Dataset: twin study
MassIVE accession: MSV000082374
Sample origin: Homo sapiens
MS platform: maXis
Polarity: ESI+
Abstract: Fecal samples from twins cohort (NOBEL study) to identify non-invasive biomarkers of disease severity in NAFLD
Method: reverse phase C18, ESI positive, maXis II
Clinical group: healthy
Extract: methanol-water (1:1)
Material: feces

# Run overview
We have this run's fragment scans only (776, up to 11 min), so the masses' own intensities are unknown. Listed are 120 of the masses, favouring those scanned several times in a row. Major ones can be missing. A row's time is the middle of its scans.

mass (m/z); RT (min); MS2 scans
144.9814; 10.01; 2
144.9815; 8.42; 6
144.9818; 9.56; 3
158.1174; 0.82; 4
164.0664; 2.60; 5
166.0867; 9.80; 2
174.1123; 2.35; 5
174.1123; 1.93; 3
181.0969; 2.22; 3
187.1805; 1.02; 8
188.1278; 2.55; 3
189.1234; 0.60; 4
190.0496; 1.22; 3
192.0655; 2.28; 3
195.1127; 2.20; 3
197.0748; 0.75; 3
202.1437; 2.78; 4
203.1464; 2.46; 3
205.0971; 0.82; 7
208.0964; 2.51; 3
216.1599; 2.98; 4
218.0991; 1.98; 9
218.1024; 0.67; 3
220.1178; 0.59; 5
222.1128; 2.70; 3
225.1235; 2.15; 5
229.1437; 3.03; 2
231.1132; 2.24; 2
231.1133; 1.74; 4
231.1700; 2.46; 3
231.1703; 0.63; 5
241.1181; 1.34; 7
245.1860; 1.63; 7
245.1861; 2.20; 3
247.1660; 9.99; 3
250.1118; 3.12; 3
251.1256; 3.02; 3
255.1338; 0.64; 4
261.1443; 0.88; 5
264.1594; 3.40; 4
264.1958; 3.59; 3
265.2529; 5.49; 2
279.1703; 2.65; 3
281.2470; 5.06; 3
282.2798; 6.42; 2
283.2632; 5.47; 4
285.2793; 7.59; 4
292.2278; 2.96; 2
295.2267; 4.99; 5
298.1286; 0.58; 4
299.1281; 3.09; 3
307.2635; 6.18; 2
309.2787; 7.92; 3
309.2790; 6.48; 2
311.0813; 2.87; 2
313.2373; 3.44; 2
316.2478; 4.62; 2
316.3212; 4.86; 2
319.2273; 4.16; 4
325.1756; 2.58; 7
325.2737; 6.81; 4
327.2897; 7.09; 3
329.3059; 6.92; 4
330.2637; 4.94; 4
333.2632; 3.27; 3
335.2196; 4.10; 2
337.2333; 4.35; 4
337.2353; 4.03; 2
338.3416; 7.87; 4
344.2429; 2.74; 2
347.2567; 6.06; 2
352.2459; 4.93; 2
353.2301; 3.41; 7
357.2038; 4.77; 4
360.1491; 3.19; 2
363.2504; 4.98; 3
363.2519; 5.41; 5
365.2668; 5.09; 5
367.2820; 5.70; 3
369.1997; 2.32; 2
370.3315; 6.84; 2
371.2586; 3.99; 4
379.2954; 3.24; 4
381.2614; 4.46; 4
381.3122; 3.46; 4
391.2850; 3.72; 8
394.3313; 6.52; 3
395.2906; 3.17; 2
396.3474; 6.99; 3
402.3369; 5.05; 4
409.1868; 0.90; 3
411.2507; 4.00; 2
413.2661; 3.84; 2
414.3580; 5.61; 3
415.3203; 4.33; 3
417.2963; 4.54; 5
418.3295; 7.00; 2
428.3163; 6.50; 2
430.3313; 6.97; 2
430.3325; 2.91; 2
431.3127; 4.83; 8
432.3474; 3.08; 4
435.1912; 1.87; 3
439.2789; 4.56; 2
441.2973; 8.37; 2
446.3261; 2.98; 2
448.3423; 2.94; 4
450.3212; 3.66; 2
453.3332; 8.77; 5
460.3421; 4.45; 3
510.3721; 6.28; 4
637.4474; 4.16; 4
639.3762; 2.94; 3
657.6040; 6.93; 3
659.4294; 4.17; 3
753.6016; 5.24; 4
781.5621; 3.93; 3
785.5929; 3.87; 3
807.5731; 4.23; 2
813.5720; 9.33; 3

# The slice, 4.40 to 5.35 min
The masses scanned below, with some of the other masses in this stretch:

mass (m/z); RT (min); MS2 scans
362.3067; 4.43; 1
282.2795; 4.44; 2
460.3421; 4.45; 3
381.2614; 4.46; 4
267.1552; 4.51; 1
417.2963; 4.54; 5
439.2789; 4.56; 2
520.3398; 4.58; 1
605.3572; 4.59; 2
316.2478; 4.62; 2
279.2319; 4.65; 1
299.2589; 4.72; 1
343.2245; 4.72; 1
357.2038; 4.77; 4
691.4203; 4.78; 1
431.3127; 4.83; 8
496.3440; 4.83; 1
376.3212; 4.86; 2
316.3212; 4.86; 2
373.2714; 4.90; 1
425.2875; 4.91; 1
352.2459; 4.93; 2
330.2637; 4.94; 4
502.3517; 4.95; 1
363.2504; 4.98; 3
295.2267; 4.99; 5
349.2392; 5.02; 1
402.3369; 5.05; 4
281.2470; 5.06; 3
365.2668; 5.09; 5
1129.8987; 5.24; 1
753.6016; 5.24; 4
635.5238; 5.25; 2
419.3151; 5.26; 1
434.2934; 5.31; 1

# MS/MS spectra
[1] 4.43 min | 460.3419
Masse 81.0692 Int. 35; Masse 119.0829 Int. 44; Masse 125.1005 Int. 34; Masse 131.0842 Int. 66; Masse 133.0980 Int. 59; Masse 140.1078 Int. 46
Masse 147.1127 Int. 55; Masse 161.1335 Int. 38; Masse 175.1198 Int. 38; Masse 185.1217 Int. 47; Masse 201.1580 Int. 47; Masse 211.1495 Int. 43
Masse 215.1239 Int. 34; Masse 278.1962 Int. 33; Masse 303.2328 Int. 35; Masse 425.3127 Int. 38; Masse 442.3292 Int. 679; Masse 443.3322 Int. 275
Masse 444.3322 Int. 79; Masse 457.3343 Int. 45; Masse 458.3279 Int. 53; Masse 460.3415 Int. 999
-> Ion formula probably C28H46NO4+. Confidence 0.88.
Peak assignments:
- m/z 81.0692 C6H9+
- m/z 131.0842 C10H11+
- m/z 303.2328 C20H31O2+
- m/z 442.3292 C28H44NO3+
- m/z 460.3415 C28H46NO4+ (precursor)

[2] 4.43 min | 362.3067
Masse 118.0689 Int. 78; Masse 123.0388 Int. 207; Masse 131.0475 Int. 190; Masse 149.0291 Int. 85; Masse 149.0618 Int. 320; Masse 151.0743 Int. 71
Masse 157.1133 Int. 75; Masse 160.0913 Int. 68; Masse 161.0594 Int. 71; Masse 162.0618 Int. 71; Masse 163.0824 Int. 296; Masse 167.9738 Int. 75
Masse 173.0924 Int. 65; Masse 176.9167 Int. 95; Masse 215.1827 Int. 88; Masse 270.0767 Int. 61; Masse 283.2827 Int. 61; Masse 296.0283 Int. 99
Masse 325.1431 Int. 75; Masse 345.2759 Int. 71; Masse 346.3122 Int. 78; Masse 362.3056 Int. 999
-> Ion formula C23H40NO2+; adduct and structure open. A better scan would help confirm this.

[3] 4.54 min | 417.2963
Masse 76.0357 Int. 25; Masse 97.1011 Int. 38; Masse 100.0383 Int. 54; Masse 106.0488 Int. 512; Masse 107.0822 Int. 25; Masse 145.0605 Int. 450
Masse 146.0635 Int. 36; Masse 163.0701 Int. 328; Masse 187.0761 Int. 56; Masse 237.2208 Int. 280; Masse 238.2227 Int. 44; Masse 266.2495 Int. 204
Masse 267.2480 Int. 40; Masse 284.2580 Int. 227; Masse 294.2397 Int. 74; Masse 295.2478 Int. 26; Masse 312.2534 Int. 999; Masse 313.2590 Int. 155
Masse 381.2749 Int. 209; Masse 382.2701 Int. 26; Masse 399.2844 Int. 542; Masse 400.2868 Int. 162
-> Ion C21H41N2O6+, likely [M+H]+ of C21H40N2O6; structure open. Confidence 0.98. Class: Carboxylic acids and derivatives.
Ranked candidates for C21H40N2O6 [M+H]+:
- 20% CCCCCCCCCCCCCC(O)CC(=O)NCC(=O)NC(CO)C(=O)O (in silico)
- 4% CC(C)CCCCCCCCCCC(O)CC(=O)NCC(=O)NC(CO)C(=O)O (in silico)
- 76% something else
Peak assignments:
- m/z 100.0383 C4H6NO2+
- m/z 106.0488 C3H8NO3+
- m/z 145.0605 C5H9N2O3+
- m/z 163.0701 C5H11N2O4+
- m/z 187.0761 C12H11O2+
- m/z 237.2208 C16H29O+
- m/z 284.2580 C17H34NO2+
- m/z 294.2397 C18H32NO2+
- m/z 312.2534 C18H34NO3+
- m/z 381.2749 C21H37N2O4+
- m/z 399.2844 C21H39N2O5+

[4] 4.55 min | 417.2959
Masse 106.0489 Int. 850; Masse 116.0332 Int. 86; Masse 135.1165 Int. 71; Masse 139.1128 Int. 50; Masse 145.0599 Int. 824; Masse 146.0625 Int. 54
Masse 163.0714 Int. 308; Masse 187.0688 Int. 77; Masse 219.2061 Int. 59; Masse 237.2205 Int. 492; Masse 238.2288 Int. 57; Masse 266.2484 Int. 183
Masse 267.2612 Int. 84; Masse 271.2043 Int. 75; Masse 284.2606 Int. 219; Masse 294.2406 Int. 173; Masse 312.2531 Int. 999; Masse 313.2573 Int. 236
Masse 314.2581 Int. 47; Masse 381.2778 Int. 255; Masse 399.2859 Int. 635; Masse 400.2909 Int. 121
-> Ion C21H41N2O6+, likely [M+H]+ of C21H40N2O6; structure open. Confidence 0.96. Class: Carboxylic acids and derivatives.
Ranked candidates for C21H40N2O6 [M+H]+:
- 15% CCCCCCCCCCCCCC(O)CC(=O)NCC(=O)NC(CO)C(=O)O (in silico)
- 6% CC(C)CCCCCCCCCCC(O)CC(=O)NCC(=O)NC(CO)C(=O)O (in silico)
- 79% something else
Peak assignments:
- m/z 106.0489 C3H8NO3+
- m/z 116.0332 C4H6NO3+
- m/z 135.1165 C10H15+
- m/z 145.0599 C5H9N2O3+
- m/z 163.0714 C5H11N2O4+
- m/z 219.2061 C11H27N2O2+
- m/z 237.2205 C16H29O+
- m/z 266.2484 C17H32NO+
- m/z 271.2043 C19H27O+
- m/z 294.2406 C18H32NO2+
- m/z 312.2531 C18H34NO3+
- m/z 399.2859 C21H39N2O5+

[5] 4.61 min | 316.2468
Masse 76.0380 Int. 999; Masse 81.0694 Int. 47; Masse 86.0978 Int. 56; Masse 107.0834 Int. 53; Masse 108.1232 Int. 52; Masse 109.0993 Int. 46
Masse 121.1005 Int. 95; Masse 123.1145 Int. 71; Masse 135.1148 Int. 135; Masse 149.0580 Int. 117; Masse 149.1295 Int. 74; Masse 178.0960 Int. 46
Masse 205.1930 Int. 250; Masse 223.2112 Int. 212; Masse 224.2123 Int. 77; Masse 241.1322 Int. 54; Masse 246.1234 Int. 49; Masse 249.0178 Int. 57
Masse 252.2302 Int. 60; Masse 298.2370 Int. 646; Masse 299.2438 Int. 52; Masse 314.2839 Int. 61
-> Ion formula C17H34NO4+; adduct and structure open. Confidence 0.97. Class: Carboxylic acids and derivatives.
Peak assignments:
- m/z 76.0380 C2H6NO2+
- m/z 81.0694 C6H9+
- m/z 121.1005 C9H13+
- m/z 149.0580 C9H9O2+
- m/z 205.1930 C15H25+
- m/z 252.2302 C16H30NO+
- m/z 298.2370 C17H32NO3+

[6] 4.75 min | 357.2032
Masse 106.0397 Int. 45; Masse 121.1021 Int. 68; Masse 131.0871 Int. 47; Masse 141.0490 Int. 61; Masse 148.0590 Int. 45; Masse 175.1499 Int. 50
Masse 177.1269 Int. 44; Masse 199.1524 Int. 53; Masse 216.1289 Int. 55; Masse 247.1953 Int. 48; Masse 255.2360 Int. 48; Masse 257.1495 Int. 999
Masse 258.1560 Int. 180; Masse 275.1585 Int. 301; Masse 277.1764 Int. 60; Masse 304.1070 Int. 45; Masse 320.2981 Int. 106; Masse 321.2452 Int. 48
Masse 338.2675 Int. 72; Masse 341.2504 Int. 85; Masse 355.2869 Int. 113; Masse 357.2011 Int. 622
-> Ion formula probably C20H30NaO4+. Confidence 0.83.
Ranked candidates for C20H30O4 [M+Na]+:
- 15% Lapidine, CC=C(C)C(=O)OC1CC(C)=CC(=O)C2(C)CCC(O)(C(C)C)C12
- 7% Crispanone, CC=C(C)C(=O)OC1C=C(C)CCC2(O)C(C(C)C)CC(=O)C12C
- 78% something else
Peak assignments:
- m/z 177.1269 C12H17O+
- m/z 257.1495 C15H22NaO2+
- m/z 277.1764 C15H26NaO3+
- m/z 357.2011 C20H30NaO4+ (precursor)

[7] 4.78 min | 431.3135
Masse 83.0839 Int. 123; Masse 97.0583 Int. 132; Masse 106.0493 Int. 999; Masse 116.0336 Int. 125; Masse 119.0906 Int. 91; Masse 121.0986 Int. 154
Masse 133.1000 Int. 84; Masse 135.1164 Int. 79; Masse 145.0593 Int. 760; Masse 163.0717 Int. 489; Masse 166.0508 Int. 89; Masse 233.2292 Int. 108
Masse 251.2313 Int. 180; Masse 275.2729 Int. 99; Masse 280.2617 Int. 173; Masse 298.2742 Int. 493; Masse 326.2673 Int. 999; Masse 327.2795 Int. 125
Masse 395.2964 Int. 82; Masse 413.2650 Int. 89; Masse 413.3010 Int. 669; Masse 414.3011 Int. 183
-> Ion C22H43N2O6+, likely [M+H]+ of C22H42N2O6; structure open. Confidence 0.95. Class: Carboxylic acids and derivatives.
Ranked candidates for C22H42N2O6 [M+H]+:
- 46% N-3-hydroxy-13-methyl-hexadecanoyl glycyl-serine, CC(C)CCCCCCCCCCCC(O)CC(=O)NCC(=O)NC(CO)C(=O)O
- 4% CCCCCCCCCCCCCCC(O)CC(=O)NCC(=O)NC(CO)C(=O)O (in silico)
- 50% something else
Peak assignments:
- m/z 106.0493 C3H8NO3+
- m/z 116.0336 C4H6NO3+
- m/z 133.1000 C10H13+
- m/z 135.1164 C10H15+
- m/z 145.0593 C5H9N2O3+
- m/z 163.0717 C5H11N2O4+
- m/z 275.2729 C20H35+
- m/z 280.2617 C18H34NO+
- m/z 298.2742 C18H36NO2+
- m/z 326.2673 C19H36NO3+
- m/z 413.3010 C22H41N2O5+

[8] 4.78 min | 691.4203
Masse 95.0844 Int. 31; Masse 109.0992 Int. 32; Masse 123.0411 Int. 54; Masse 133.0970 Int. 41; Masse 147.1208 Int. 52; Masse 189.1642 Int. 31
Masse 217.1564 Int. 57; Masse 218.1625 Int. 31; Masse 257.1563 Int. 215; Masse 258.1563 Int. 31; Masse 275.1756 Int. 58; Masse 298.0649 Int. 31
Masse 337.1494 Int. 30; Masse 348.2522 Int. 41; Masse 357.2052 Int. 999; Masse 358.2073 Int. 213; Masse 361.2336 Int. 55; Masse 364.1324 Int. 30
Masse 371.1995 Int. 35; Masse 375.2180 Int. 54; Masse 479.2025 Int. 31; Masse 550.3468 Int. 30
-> Ion formula probably C40H60NaO8+. A better scan would help confirm this. Confidence 0.52.
Peak assignments:
- m/z 123.0411 C5H8NaO2+
- m/z 357.2052 C22H29O4+
- m/z 375.2180 C22H31O5+

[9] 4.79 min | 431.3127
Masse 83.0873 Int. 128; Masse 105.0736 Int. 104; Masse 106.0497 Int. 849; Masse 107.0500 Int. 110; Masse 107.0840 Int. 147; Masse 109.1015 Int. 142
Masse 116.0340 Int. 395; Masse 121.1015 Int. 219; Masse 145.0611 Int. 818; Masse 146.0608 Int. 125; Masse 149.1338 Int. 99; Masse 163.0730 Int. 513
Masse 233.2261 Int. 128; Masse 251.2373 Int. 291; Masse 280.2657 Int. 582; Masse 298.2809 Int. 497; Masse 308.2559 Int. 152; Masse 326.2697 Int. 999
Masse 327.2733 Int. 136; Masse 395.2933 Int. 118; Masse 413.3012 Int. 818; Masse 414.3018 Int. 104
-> Ion C22H43N2O6+, likely [M+H]+ of C22H42N2O6; structure open. Confidence 0.94. Class: Carboxylic acids and derivatives.
Ranked candidates for C22H42N2O6 [M+H]+:
- 46% N-3-hydroxy-13-methyl-hexadecanoyl glycyl-serine, CC(C)CCCCCCCCCCCC(O)CC(=O)NCC(=O)NC(CO)C(=O)O
- 4% CCCCCCCCCCCCCCC(O)CC(=O)NCC(=O)NC(CO)C(=O)O (in silico)
- 50% something else
Peak assignments:
- m/z 106.0497 C3H8NO3+
- m/z 107.0840 C8H11+
- m/z 109.1015 C8H13+
- m/z 116.0340 C4H6NO3+
- m/z 121.1015 C9H13+
- m/z 145.0611 C5H9N2O3+
- m/z 233.2261 C17H29+
- m/z 251.2373 C17H31O+
- m/z 308.2559 C19H34NO2+
- m/z 326.2697 C19H36NO3+
- m/z 413.3012 C22H41N2O5+

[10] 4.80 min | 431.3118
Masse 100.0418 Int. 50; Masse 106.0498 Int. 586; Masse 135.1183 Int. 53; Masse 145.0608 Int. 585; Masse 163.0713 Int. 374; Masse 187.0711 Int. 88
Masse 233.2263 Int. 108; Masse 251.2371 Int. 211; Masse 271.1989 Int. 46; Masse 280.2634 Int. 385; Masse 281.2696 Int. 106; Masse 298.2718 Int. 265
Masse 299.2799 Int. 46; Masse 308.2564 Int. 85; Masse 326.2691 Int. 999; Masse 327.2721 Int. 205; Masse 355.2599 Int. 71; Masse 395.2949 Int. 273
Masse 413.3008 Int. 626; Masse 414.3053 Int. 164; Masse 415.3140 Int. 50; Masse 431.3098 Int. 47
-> Ion C22H43N2O6+, likely [M+H]+ of C22H42N2O6; structure open. Confidence 0.99. Class: Carboxylic acids and derivatives.
Ranked candidates for C22H42N2O6 [M+H]+:
- 46% N-3-hydroxy-13-methyl-hexadecanoyl glycyl-serine, CC(C)CCCCCCCCCCCC(O)CC(=O)NCC(=O)NC(CO)C(=O)O
- 4% CCCCCCCCCCCCCCC(O)CC(=O)NCC(=O)NC(CO)C(=O)O (in silico)
- 50% something else
Peak assignments:
- m/z 106.0498 C3H8NO3+
- m/z 145.0608 C5H9N2O3+
- m/z 163.0713 C5H11N2O4+
- m/z 187.0711 C7H11N2O4+
- m/z 233.2263 C17H29+
- m/z 251.2371 C17H31O+
- m/z 271.1989 C14H27N2O3+
- m/z 280.2634 C18H34NO+
- m/z 298.2718 C18H36NO2+
- m/z 308.2564 C19H34NO2+
- m/z 326.2691 C19H36NO3+
- m/z 355.2599 C19H35N2O4+
- m/z 413.3008 C22H41N2O5+
- m/z 431.3098 C22H43N2O6+ (precursor)

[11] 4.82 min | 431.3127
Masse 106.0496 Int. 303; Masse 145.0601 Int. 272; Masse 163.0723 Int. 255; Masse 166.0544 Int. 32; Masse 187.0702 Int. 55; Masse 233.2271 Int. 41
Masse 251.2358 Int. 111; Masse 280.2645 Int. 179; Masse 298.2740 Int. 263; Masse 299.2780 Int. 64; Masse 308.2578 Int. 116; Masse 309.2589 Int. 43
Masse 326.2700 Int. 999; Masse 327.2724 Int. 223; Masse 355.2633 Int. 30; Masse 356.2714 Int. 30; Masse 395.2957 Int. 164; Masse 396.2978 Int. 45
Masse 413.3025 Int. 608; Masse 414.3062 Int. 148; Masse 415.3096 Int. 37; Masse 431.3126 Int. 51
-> Ion C22H43N2O6+, likely [M+H]+ of C22H42N2O6; structure open. Confidence 0.99.
Ranked candidates for C22H42N2O6 [M+H]+:
- 46% N-3-hydroxy-13-methyl-hexadecanoyl glycyl-serine, CC(C)CCCCCCCCCCCC(O)CC(=O)NCC(=O)NC(CO)C(=O)O
- 4% CCCCCCCCCCCCCCC(O)CC(=O)NCC(=O)NC(CO)C(=O)O (in silico)
- 50% something else
Peak assignments:
- m/z 106.0496 C3H8NO3+
- m/z 145.0601 C5H9N2O3+
- m/z 187.0702 C7H11N2O4+
- m/z 233.2271 C17H29+
- m/z 251.2358 C17H31O+
- m/z 280.2645 C18H34NO+
- m/z 298.2740 C18H36NO2+
- m/z 308.2578 C19H34NO2+
- m/z 326.2700 C19H36NO3+
- m/z 413.3025 C22H41N2O5+
- m/z 431.3126 C22H43N2O6+ (precursor)

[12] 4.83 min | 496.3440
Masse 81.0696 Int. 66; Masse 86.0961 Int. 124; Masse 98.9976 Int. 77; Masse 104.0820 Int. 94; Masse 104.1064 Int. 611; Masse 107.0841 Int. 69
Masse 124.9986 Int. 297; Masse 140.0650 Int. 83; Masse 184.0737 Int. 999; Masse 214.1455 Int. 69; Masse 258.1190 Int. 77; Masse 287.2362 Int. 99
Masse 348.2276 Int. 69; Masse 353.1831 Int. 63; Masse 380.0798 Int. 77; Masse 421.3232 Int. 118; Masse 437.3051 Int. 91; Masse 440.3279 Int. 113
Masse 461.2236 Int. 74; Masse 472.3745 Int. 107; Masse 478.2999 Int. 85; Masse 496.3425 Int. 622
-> Fragments with one fitting formula: 104.1064 C5H14NO+, 104.0820 C3H10N3O+, 86.0961 C5H12N+, 81.0696 C6H9+. Often a marker: 104.1064 (choline); isomers are possible.

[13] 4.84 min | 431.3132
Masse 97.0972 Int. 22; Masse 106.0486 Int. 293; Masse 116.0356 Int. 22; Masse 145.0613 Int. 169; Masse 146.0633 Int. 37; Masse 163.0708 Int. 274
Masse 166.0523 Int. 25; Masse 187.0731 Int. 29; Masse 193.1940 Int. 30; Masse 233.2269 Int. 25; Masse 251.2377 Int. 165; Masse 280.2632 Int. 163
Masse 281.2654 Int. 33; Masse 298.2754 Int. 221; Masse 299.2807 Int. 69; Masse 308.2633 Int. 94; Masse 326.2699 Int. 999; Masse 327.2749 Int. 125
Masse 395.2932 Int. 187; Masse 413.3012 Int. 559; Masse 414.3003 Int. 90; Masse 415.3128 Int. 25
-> Ion C22H43N2O6+, likely [M+H]+ of C22H42N2O6; structure open. Confidence 0.99. Class: Carboxylic acids and derivatives.
Ranked candidates for C22H42N2O6 [M+H]+:
- 46% N-3-hydroxy-13-methyl-hexadecanoyl glycyl-serine, CC(C)CCCCCCCCCCCC(O)CC(=O)NCC(=O)NC(CO)C(=O)O
- 4% CCCCCCCCCCCCCCC(O)CC(=O)NCC(=O)NC(CO)C(=O)O (in silico)
- 50% something else
Peak assignments:
- m/z 106.0486 C3H8NO3+
- m/z 145.0613 C5H9N2O3+
- m/z 163.0708 C5H11N2O4+
- m/z 251.2377 C17H31O+
- m/z 280.2632 C18H34NO+
- m/z 326.2699 C19H36NO3+
- m/z 413.3012 C22H41N2O5+

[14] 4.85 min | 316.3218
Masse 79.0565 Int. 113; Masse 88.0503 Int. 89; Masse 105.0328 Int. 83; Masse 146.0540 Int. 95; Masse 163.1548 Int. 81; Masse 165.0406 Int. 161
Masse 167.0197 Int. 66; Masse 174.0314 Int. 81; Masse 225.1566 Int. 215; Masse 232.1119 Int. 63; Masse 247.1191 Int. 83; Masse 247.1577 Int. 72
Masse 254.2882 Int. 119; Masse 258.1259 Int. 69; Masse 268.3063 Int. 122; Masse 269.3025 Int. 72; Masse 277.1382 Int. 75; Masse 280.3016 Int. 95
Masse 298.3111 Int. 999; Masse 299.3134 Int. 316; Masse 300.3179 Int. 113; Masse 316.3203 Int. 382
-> Ion C19H42NO2+, likely [M+H]+ of C19H41NO2; structure open.

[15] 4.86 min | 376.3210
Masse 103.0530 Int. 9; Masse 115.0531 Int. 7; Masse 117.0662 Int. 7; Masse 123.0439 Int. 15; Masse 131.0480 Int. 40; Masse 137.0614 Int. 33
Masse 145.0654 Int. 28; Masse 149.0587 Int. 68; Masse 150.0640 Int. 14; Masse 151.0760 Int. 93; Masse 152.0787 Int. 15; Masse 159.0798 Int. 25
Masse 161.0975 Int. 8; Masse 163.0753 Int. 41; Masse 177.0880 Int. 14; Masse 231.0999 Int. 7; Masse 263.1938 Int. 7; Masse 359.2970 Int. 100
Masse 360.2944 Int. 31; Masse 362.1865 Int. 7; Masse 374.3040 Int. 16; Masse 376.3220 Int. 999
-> Ion formula C24H42NO2+; adduct and structure open. Confidence 1.00. Class: Carboxylic acids and derivatives.
Peak assignments:
- m/z 103.0530 C8H7+
- m/z 115.0531 C9H7+
- m/z 123.0439 C7H7O2+
- m/z 131.0480 C9H7O+
- m/z 145.0654 C10H9O+
- m/z 149.0587 C9H9O2+
- m/z 151.0760 C9H11O2+
- m/z 159.0798 C11H11O+
- m/z 163.0753 C10H11O2+
- m/z 376.3220 C24H42NO2+ (precursor)

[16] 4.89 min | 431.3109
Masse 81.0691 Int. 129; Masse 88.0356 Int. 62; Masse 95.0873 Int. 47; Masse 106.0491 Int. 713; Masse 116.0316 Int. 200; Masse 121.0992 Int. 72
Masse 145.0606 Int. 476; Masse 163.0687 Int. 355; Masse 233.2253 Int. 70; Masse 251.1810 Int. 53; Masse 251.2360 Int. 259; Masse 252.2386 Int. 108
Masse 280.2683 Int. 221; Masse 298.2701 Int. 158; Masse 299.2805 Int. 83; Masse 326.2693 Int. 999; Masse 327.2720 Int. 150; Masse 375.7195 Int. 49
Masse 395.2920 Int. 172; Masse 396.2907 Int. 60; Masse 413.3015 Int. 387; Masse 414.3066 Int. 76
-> Ion C22H43N2O6+, likely [M+H]+ of C22H42N2O6; structure open. Confidence 0.97.
Ranked candidates for C22H42N2O6 [M+H]+:
- 46% N-3-hydroxy-13-methyl-hexadecanoyl glycyl-serine, CC(C)CCCCCCCCCCCC(O)CC(=O)NCC(=O)NC(CO)C(=O)O
- 4% CCCCCCCCCCCCCCC(O)CC(=O)NCC(=O)NC(CO)C(=O)O (in silico)
- 50% something else
Peak assignments:
- m/z 81.0691 C6H9+
- m/z 106.0491 C3H8NO3+
- m/z 145.0606 C5H9N2O3+
- m/z 233.2253 C17H29+
- m/z 251.2360 C17H31O+
- m/z 326.2693 C19H36NO3+
- m/z 395.2920 C22H39N2O4+
- m/z 413.3015 C22H41N2O5+

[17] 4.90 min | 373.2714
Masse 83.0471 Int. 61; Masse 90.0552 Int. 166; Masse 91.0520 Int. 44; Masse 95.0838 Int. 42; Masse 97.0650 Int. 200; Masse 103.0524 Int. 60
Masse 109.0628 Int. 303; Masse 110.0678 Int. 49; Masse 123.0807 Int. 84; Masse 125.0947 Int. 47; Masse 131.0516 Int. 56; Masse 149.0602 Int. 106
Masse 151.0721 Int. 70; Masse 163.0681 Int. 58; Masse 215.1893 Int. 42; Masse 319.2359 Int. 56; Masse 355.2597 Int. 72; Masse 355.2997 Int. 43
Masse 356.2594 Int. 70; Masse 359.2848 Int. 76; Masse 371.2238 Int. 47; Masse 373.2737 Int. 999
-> Ion formula probably C24H37O3+. A better scan would help confirm this.

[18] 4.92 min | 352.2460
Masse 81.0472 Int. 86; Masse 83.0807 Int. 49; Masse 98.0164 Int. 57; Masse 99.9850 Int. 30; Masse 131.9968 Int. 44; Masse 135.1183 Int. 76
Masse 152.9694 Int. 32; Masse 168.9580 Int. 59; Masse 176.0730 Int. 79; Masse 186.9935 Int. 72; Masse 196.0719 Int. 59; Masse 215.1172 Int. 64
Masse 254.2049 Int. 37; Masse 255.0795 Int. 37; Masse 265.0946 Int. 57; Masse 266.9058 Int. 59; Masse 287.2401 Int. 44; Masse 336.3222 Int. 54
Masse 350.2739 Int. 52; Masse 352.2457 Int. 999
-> Ion formula C18H35NNaO4+; adduct and structure open. Another ion of the same compound would help confirm this.

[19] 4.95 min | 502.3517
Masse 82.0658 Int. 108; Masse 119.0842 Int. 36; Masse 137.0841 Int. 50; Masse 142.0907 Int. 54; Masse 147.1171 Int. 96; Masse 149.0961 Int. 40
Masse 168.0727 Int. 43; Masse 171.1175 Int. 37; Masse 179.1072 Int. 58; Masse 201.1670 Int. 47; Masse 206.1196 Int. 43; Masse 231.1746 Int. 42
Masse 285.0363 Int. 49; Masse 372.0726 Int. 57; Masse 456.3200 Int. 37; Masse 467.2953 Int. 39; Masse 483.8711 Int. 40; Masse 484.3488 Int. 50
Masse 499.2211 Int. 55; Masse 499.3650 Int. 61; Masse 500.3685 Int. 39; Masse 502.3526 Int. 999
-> Ion formula probably C30H48NO5+.

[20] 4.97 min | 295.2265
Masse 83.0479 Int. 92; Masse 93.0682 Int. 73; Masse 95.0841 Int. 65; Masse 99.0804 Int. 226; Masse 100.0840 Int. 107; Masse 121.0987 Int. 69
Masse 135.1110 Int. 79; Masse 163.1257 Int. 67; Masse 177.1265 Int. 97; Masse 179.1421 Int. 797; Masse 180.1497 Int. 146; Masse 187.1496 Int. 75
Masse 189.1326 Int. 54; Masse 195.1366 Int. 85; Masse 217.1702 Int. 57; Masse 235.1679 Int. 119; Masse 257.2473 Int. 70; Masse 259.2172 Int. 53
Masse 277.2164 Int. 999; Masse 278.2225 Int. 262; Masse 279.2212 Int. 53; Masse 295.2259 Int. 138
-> Ion C18H31O3+, likely [M+H]+ of C18H30O3; structure open. Confidence 0.89.
Peak assignments:
- m/z 83.0479 C5H7O+
- m/z 95.0841 C7H11+
- m/z 99.0804 C6H11O+
- m/z 177.1265 C12H17O+
- m/z 179.1421 C12H19O+
- m/z 195.1366 C12H19O2+
- m/z 235.1679 C15H23O2+
- m/z 277.2164 C18H29O2+
- m/z 295.2259 C18H31O3+ (precursor)

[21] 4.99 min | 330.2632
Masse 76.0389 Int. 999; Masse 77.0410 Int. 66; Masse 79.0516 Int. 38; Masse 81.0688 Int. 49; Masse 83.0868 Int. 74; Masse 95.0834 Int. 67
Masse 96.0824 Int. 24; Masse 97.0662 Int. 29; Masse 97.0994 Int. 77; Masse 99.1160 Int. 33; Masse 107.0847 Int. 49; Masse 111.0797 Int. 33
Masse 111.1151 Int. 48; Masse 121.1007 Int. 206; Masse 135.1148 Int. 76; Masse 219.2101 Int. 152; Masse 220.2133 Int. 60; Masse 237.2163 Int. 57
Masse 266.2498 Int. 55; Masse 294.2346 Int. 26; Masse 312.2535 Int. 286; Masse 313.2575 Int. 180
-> [M+H]+, C18H35NO4, CCCCCCCCCCCCCC(O)CC(=O)NCC(=O)O, 3-hydroxyhexadecanoyl glycine [level 2] Branching and double-bond position are not determined by this spectrum.
Peak assignments:
- m/z 76.0389 C2H6NO2+
- m/z 81.0688 C6H9+
- m/z 107.0847 C8H11+
- m/z 111.0797 C7H11O+
- m/z 121.1007 C9H13+
- m/z 219.2101 C16H27+
- m/z 312.2535 C18H34NO3+

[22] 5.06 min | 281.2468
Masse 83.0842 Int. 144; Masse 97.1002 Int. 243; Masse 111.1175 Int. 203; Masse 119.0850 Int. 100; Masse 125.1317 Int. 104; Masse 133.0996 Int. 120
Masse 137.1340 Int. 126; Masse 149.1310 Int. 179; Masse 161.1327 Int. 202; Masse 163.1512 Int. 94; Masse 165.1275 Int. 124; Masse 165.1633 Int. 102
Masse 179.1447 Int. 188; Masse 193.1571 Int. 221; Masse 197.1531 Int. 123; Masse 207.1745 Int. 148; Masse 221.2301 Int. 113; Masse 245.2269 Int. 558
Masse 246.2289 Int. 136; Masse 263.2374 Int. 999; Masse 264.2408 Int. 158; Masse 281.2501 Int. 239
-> Ion C18H33O2+, likely [M+H]+ of C18H32O2; structure open. Confidence 0.82.
Peak assignments:
- m/z 83.0842 C6H11+
- m/z 97.1002 C7H13+
- m/z 111.1175 C8H15+
- m/z 119.0850 C9H11+
- m/z 125.1317 C9H17+
- m/z 133.0996 C10H13+
- m/z 149.1310 C11H17+
- m/z 165.1275 C11H17O+
- m/z 165.1633 C12H21+
- m/z 193.1571 C13H21O+
- m/z 197.1531 C12H21O2+
- m/z 207.1745 C14H23O+
- m/z 245.2269 C18H29+
- m/z 263.2374 C18H31O+

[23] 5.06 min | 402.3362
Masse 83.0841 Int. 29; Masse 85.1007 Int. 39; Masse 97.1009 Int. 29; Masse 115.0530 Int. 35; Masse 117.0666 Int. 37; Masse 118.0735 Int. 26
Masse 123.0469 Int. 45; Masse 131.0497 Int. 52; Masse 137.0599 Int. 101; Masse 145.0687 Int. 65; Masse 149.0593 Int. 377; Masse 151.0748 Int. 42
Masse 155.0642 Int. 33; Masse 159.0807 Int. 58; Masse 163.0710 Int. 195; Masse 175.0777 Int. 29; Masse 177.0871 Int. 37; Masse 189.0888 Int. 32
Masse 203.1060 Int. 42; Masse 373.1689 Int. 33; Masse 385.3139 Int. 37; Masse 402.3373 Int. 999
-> Ion formula C26H44NO2+; adduct and structure open. Confidence 0.99.
Peak assignments:
- m/z 83.0841 C6H11+
- m/z 85.1007 C6H13+
- m/z 97.1009 C7H13+
- m/z 115.0530 C9H7+
- m/z 131.0497 C9H7O+
- m/z 137.0599 C8H9O2+
- m/z 149.0593 C9H9O2+
- m/z 151.0748 C9H11O2+
- m/z 159.0807 C11H11O+
- m/z 203.1060 C13H15O2+
- m/z 402.3373 C26H44NO2+ (precursor)

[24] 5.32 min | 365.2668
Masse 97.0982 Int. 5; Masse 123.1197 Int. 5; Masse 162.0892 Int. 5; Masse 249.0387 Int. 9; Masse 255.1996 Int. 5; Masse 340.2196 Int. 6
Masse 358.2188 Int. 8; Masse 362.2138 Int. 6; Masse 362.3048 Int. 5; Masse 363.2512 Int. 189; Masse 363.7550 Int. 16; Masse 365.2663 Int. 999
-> Ion C20H38NaO4+, likely [M+Na]+ of C20H38O4; structure open.

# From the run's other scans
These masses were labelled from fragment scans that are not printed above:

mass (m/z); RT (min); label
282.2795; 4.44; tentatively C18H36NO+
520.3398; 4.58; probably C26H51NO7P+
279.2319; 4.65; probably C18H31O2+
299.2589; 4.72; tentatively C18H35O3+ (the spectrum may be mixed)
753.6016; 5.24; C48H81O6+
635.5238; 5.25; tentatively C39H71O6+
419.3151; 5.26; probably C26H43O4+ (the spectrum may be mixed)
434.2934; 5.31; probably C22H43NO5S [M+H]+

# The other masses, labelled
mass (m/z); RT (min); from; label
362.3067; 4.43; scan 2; probably C23H40NO2+
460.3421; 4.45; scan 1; tentatively C28H46NO4+
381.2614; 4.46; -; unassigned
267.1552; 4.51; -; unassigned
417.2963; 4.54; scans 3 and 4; probably C21H40N2O6 [M+H]+
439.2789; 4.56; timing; probably [M+Na]+ of the molecule that gives 417.2963 (C21H40N2O6)
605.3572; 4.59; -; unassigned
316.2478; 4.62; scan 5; C17H34NO4+
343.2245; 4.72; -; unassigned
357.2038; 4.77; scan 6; tentatively C20H30NaO4+
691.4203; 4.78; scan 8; tentatively C40H60NaO8+
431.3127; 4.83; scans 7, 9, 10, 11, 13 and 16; probably C22H42N2O6 [M+H]+
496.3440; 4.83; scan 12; unassigned
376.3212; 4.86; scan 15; C24H42NO2+
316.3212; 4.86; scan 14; probably C19H41NO2 [M+H]+
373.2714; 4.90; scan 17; tentatively C24H37O3+
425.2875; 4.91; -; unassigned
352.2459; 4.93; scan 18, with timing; probably [M+Na]+ of the molecule that gives 330.2637 (putatively 3-hydroxyhexadecanoyl glycine or an isomer)
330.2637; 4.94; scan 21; putatively 3-hydroxyhexadecanoyl glycine or an isomer, C18H35NO4 [M+H]+
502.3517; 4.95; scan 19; tentatively C30H48NO5+
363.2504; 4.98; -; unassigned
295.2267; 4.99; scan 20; probably C18H30O3 [M+H]+
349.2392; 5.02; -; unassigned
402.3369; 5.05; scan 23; C26H44NO2+
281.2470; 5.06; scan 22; probably C18H32O2 [M+H]+
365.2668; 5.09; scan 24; probably C20H38O4 [M+Na]+
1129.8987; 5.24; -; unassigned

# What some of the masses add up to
- At 4.54 min, 2 masses probably come from one molecule, C21H40N2O6: 417.2963 [M+H]+ and 439.2789 [M+Na]+.
- At 4.94 min, 2 masses probably come from one molecule, putatively 3-hydroxyhexadecanoyl glycine or an isomer (C18H35NO4): 330.2637 [M+H]+ and 352.2459 [M+Na]+.